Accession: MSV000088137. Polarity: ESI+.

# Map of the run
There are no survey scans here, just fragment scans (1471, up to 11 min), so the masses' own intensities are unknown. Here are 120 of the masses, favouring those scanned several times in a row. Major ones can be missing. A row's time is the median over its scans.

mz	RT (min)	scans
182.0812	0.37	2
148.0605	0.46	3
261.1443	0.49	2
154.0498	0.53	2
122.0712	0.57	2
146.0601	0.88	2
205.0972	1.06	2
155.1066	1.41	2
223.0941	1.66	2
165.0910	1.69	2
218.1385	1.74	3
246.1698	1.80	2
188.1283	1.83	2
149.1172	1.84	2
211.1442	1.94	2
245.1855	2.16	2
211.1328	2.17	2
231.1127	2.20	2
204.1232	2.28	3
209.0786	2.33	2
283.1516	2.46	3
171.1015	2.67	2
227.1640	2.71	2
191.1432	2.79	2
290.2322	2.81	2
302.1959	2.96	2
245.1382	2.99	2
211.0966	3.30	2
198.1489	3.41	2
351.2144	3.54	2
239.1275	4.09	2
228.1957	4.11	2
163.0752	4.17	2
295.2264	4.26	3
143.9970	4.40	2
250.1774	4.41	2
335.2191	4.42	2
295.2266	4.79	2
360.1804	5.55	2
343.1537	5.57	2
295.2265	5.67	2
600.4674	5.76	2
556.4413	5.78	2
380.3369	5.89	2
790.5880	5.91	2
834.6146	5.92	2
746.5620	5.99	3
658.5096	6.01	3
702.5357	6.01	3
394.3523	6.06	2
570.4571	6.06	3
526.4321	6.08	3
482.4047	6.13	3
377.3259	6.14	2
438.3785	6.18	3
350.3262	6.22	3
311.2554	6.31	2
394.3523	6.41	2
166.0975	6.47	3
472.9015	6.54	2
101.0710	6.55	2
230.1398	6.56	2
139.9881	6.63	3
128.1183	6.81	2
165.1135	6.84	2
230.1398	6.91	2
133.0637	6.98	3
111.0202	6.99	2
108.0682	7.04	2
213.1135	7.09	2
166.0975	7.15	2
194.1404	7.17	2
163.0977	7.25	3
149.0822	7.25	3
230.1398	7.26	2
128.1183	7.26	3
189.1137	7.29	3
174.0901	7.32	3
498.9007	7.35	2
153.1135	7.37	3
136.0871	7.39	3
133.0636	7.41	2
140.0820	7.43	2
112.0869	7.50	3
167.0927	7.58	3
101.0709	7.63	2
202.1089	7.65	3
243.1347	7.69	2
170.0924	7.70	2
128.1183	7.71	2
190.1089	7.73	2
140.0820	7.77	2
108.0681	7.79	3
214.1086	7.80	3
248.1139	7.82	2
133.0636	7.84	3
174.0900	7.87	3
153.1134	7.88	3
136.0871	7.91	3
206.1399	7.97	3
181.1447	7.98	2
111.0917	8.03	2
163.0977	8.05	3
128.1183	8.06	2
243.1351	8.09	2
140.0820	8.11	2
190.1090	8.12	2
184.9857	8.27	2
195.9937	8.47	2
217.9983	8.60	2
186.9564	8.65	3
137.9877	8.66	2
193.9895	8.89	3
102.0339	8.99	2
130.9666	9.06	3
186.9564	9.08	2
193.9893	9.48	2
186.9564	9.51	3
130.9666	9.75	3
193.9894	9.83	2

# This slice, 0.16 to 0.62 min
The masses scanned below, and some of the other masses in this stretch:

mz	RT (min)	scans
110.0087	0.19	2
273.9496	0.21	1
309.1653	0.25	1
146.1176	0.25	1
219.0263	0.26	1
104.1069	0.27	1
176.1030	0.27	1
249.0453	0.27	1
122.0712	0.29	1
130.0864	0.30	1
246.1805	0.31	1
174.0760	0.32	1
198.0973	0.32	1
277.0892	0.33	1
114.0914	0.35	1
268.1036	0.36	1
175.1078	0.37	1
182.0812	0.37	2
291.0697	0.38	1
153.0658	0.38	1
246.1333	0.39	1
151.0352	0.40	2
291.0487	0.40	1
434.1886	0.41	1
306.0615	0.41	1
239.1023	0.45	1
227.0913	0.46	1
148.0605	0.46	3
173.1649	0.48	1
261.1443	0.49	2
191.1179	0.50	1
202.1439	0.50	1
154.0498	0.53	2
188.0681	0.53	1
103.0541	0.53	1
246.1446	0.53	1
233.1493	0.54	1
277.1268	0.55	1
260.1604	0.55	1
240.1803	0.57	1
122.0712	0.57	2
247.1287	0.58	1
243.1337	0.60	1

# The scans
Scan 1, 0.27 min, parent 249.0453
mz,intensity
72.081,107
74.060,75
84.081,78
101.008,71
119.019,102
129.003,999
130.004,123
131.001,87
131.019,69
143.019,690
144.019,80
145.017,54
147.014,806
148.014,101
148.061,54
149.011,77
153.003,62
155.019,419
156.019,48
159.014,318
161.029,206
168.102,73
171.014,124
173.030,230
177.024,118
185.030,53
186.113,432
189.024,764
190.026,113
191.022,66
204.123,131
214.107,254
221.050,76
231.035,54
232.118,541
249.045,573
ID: Neutral losses: C2H4O2 to 189.024.

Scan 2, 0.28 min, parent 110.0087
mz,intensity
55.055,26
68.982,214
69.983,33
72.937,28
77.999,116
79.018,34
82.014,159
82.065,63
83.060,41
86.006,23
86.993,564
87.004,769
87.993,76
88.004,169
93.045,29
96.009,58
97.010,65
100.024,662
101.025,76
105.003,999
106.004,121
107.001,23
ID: Likely magnesium adduct ion: MgC3H4NO2+.

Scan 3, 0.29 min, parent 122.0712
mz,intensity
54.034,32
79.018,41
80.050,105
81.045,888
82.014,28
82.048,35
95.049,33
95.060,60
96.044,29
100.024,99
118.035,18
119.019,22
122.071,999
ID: The ion is C6H8N3+.
Peak formulas, by exact mass:
80.050: C5H6N+ (CH2N2 lost)
81.045: C4H5N2+ (C2H3N lost)
95.060: C5H7N2+ (HCN lost)
122.071: C6H8N3+ precursor

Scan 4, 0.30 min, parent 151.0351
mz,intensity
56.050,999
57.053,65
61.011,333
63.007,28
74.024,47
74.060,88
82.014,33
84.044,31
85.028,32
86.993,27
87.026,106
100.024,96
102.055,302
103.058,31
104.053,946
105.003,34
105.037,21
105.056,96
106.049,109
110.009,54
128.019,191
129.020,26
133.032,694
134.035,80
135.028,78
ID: Likely magnesium adduct ion: MgC5H7N2O2+. This scan alone may not settle the call.

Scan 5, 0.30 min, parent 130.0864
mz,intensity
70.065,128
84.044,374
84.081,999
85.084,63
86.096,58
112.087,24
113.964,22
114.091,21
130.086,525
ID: [M+H]+ of C6H11NO2; best candidate, uncertain: Pipecolic acid, O=C(O)C1CCCCN1. Likely class: Carboxylic acids and derivatives.
Structure candidates for C6H11NO2 [M+H]+, most likely first:
Pipecolic acid, O=C(O)C1CCCCN1 69%
other 31%
Peak formulas, by exact mass:
70.065: C4H8N+ (C2H4O2 lost)
84.044: C4H6NO+ (C2H6O lost)
84.081: C5H10N+ (CH2O2 lost)
86.096: C5H12N+ (CO2 lost)
130.086: C6H12NO2+ precursor

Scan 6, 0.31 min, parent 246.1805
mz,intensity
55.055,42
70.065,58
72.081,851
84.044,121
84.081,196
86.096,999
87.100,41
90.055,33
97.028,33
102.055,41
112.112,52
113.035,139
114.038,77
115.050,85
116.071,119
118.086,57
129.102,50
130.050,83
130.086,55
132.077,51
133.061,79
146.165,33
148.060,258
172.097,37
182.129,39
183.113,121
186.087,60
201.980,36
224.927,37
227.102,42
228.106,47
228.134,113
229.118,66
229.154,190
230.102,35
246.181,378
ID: Ion C11H24N3O3+, likely [M+H]+ of C11H23N3O3; structure open. Likely class: Carboxylic acids and derivatives.
Structure candidates for C11H23N3O3 [M+H]+, most likely first:
Lysylvaline, CC(C)C(NC(=O)C(N)CCCCN)C(=O)O 6%
Valyllysine, CC(C)C(N)C(=O)NC(CCCCN)C(=O)O 5%
other 89%
Peak formulas, by exact mass:
55.055: C4H7+
70.065: C4H8N+
72.081: C4H10N+
84.044: C4H6NO+
84.081: C5H10N+
86.096: C5H12N+
102.055: C4H8NO2+
112.112: C7H14N+
113.035: C4H5N2O2+
115.050: C4H7N2O2+
116.071: C5H10NO2+
118.086: C5H12NO2+
129.102: C6H13N2O+
130.050: C5H8NO3+
130.086: C6H12NO2+
132.077: C4H10N3O2+
133.061: C4H9N2O3+
183.113: C9H15N2O2+
229.154: C11H21N2O3+ (NH3 lost)
246.181: C11H24N3O3+ precursor

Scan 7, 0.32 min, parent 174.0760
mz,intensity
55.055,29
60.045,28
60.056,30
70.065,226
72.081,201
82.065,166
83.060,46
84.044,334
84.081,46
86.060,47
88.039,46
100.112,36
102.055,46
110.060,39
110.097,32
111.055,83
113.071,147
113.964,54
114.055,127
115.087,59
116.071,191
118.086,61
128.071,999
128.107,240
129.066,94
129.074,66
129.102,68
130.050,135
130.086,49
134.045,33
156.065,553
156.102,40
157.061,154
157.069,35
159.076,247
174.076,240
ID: Ion C7H12NO4+, likely [M+H]+ of C7H11NO4; structure open.
Peak formulas, by exact mass:
70.065: C4H8N+
72.081: C4H10N+
82.065: C5H8N+ (C2H4O4 lost)
84.044: C4H6NO+ (C3H6O3 lost)
84.081: C5H10N+ (C2H2O4 lost)
86.060: C4H8NO+ (C3H4O3 lost)
88.039: C3H6NO2+ (C4H6O2 lost)
102.055: C4H8NO2+ (C3H4O2 lost)
114.055: C5H8NO2+ (C2H4O2 lost)
116.071: C5H10NO2+ (C2H2O2 lost)
118.086: C5H12NO2+ (C2O2 lost)
128.071: C6H10NO2+ (CH2O2 lost)
130.050: C5H8NO3+ (C2H4O lost)
130.086: C6H12NO2+ (CO2 lost)
156.065: C7H10NO3+ (H2O lost)
174.076: C7H12NO4+ precursor

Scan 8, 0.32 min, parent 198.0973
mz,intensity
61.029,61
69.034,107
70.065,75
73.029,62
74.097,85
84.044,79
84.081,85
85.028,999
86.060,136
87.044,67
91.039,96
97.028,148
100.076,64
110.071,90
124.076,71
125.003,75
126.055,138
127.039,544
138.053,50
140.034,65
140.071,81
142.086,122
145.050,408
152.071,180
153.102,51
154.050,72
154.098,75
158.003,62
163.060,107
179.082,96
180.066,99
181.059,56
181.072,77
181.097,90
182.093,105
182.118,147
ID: The ion is C6H16NO6+.
Peak formulas, by exact mass:
61.029: C2H5O2+
69.034: C4H5O+
70.065: C4H8N+
73.029: C3H5O2+
74.097: C4H12N+
84.044: C4H6NO+
84.081: C5H10N+
85.028: C4H5O2+
86.060: C4H8NO+
87.044: C4H7O2+
91.039: C3H7O3+
97.028: C5H5O2+
100.076: C5H10NO+
126.055: C6H8NO2+
127.039: C6H7O3+
145.050: C6H9O4+ (2 H2O + NH3 lost)
163.060: C6H11O5+ (H2O + NH3 lost)

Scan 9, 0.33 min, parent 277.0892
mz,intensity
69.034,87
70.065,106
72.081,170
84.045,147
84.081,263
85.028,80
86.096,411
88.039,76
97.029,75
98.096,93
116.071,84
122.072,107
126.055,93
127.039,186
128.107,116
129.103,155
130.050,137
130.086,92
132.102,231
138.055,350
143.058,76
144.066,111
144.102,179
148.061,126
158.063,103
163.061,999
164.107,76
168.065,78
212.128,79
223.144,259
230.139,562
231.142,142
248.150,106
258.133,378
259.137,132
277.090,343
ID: Low-mass fragments fit 168.065 C8H10NO3+, 148.061 C5H10NO4+, 144.066 C6H10NO3+, 138.055 C7H8NO2+, 130.086 C6H12NO2+, 130.050 C5H8NO3+, 129.103 C6H13N2O+, 127.039 C6H7O3+, 126.055 C6H8NO2+, 122.072 C6H8N3+, 116.071 C5H10NO2+, 98.096 C6H12N+, 97.029 C5H5O2+, 88.039 C3H6NO2+, 86.096 C5H12N+, 85.028 C4H5O2+, 84.081 C5H10N+, 84.045 C4H6NO+, 72.081 C4H10N+, 70.065 C4H8N+, 69.034 C4H5O+.

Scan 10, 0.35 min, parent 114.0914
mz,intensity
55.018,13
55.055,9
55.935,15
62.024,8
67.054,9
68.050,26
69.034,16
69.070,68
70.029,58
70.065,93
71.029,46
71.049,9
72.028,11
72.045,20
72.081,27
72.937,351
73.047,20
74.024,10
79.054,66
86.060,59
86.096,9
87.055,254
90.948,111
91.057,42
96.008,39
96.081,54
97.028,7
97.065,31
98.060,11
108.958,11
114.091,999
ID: The ion is C6H12NO+.

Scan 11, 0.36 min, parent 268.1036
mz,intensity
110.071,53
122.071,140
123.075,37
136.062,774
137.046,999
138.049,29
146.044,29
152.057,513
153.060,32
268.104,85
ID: Ion C10H14N5O4+, likely [M+H]+ of C10H13N5O4; structure open. Likely class: Purine nucleosides.
Structure candidates for C10H13N5O4 [M+H]+, most likely first:
2'-Deoxyguanosine, N=c1nc(O)c2ncn(C3CC(O)C(CO)O3)c2[nH]1 14%
other 86%
Peak formulas, by exact mass:
110.071: C5H8N3+
122.071: C6H8N3+
136.062: C5H6N5+
137.046: C5H5N4O+
152.057: C5H6N5O+
268.104: C10H14N5O4+ precursor

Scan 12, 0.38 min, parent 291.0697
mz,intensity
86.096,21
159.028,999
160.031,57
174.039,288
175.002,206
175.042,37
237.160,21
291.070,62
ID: Likely Inosine, O=c1nc[nH]c2c1ncn2C1OC(CO)C(O)C1O (C10H12N4O5, [M+Na]+). Likely class: Purine nucleosides.
Structure candidates for C10H12N4O5 [M+Na]+, most likely first:
Inosine, O=c1nc[nH]c2c1ncn2C1OC(CO)C(O)C1O 84%
other 16%
Peak formulas, by exact mass:
159.028: C5H4N4NaO+
174.039: C4H6N4O4+•
291.070: C10H12N4NaO5+ precursor

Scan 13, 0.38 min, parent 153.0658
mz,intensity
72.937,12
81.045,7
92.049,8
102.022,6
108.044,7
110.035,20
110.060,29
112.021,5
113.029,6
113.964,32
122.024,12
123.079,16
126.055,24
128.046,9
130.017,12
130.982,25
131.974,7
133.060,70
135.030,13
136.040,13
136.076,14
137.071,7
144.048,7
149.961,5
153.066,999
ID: The ion is C7H9N2O2+.

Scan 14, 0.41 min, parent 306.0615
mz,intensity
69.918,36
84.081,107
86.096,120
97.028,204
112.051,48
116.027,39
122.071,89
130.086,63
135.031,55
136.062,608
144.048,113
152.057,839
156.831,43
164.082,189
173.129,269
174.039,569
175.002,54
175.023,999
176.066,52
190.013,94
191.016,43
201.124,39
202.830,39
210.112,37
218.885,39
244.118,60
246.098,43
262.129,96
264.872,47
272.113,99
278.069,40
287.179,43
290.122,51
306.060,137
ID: Low-mass fragments fit 136.062 C5H6N5+, 135.031 C5H3N4O+, 122.071 C6H8N3+, 97.028 C5H5O2+, 86.096 C5H12N+, 84.081 C5H10N+.

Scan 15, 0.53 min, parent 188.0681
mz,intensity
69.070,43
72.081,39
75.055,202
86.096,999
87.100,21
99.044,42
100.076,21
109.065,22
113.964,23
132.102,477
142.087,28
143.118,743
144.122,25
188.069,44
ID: The ion is C9H11NNaO2+. Another ion of the same compound would help confirm this. Some main peaks are unassigned, so the spectrum may be mixed.

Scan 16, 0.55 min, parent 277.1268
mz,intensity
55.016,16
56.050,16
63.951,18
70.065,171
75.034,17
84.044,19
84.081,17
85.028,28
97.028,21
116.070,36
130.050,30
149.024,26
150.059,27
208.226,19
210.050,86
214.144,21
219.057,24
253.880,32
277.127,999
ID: The ion is C11H18N4NaO3+. Another ion of the same compound would help confirm this.
Peak formulas, by exact mass:
55.016: CH4NaO+
56.050: C3H6N+
70.065: C4H8N+
84.044: C4H6NO+
84.081: C5H10N+
85.028: C4H5O2+
97.028: C5H5O2+
116.070: C5H10NO2+
130.050: C5H8NO3+
149.024: C8H5O3+
277.127: C11H18N4NaO3+ precursor

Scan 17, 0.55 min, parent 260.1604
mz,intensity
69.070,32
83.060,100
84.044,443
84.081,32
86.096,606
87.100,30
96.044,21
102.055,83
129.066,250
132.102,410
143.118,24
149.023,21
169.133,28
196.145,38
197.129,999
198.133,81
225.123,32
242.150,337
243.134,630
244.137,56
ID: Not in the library, but it fragments like gamma-Glutamylleucine (CC(C)CC(NC(=O)CCC(N)C(=O)O)C(=O)O) offset by -0.9840 = +HN -O. So [M+H]+ of C11H21N3O4. Probably O replaced by NH (such as acid to amide); the site is not known. The link is tentative.
Peak formulas, by exact mass:
83.060: C4H7N2+
84.044: C4H6NO+
86.096: C5H12N+
102.055: C4H8NO2+
129.066: C5H9N2O2+
132.102: C6H14NO2+
169.133: C9H17N2O+ (C2H5NO3 lost)
197.129: C10H17N2O2+ (CH5NO2 lost)
242.150: C11H20N3O3+ (H2O lost)
243.134: C11H19N2O4+ (NH3 lost)

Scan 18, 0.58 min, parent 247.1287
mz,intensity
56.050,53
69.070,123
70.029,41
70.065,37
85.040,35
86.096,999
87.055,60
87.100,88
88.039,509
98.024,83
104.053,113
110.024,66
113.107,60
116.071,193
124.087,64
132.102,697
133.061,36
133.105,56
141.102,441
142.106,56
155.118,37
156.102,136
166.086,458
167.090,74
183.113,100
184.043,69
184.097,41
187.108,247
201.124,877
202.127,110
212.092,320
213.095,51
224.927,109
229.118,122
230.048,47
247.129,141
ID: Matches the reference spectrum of aspartylleucine. Formula C10H18N2O5, ion [M+H]+, structure CC(C)CC(NC(=O)C(N)CC(=O)O)C(=O)O. Regioisomers cannot be ruled out by MS2. Belongs to Carboxylic acids and derivatives.
Peak formulas, by exact mass:
56.050: C3H6N+
69.070: C5H9+
70.029: C3H4NO+
70.065: C4H8N+
85.040: C3H5N2O+
86.096: C5H12N+
87.055: C3H7N2O+
88.039: C3H6NO2+
98.024: C4H4NO2+
110.024: C5H4NO2+
113.107: C6H13N2+
116.071: C5H10NO2+
132.102: C6H14NO2+
141.102: C7H13N2O+
155.118: C8H15N2O+ (C2H4O4 lost)
156.102: C8H14NO2+ (C2H5NO3 lost)
166.086: C9H12NO2+
183.113: C9H15N2O2+ (CH2O2 + H2O lost)
184.097: C9H14NO3+ (CH5NO2 lost)
187.108: C8H15N2O3+ (C2H4O2 lost)
201.124: C9H17N2O3+ (CH2O2 lost)
212.092: C10H14NO4+ (H2O + NH3 lost)
229.118: C10H17N2O4+ (H2O lost)
247.129: C10H19N2O5+ precursor

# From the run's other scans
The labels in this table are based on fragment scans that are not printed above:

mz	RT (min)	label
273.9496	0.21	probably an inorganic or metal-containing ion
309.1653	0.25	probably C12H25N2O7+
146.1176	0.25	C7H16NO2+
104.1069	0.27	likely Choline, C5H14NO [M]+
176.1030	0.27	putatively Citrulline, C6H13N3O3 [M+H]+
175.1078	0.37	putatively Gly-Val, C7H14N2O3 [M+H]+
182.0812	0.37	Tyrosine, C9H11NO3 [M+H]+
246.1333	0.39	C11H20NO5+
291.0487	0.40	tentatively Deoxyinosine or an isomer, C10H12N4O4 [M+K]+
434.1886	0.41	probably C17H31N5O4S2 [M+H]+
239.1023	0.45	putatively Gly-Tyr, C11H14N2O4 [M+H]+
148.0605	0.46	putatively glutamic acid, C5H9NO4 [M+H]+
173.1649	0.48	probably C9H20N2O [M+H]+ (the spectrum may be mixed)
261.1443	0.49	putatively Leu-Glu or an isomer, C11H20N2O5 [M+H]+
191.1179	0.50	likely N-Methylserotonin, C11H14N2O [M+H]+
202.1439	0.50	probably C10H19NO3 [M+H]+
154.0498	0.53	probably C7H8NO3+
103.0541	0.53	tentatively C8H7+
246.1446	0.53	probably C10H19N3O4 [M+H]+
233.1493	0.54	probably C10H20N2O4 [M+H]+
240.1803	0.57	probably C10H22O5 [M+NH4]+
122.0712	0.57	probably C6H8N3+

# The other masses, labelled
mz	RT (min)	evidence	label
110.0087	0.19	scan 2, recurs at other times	probably a magnesium adduct ion (perhaps background, or a peak's tail)
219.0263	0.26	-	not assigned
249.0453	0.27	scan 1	not assigned
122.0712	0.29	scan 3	C6H8N3+
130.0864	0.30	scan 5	tentatively Pipecolic acid, C6H11NO2 [M+H]+
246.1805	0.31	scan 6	probably C11H23N3O3 [M+H]+
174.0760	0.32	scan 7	probably C7H11NO4 [M+H]+
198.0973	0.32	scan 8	C6H16NO6+
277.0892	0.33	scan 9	not assigned
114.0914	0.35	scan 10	probably C6H12NO+
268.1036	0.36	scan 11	probably C10H13N5O4 [M+H]+
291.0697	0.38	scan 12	likely Inosine, C10H12N4O5 [M+Na]+
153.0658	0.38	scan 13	probably C7H9N2O2+
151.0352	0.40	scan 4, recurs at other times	probably a magnesium adduct ion (perhaps background, or a peak's tail)
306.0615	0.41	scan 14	not assigned
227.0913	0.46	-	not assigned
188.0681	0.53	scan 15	probably C9H11NNaO2+ (the spectrum may be mixed)
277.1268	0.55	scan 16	probably C11H18N4NaO3+
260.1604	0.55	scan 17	probably C11H21N3O4 [M+H]+
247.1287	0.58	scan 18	putatively aspartylleucine or an isomer, C10H18N2O5 [M+H]+
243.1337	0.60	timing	probably [M+H-NH3]+ of the molecule that gives 260.1604 (C11H21N3O4)

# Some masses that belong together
- At 0.55 min, 2 masses probably come from one molecule, C11H21N3O4: 260.1604 [M+H]+ and 243.1337 [M+H-NH3]+.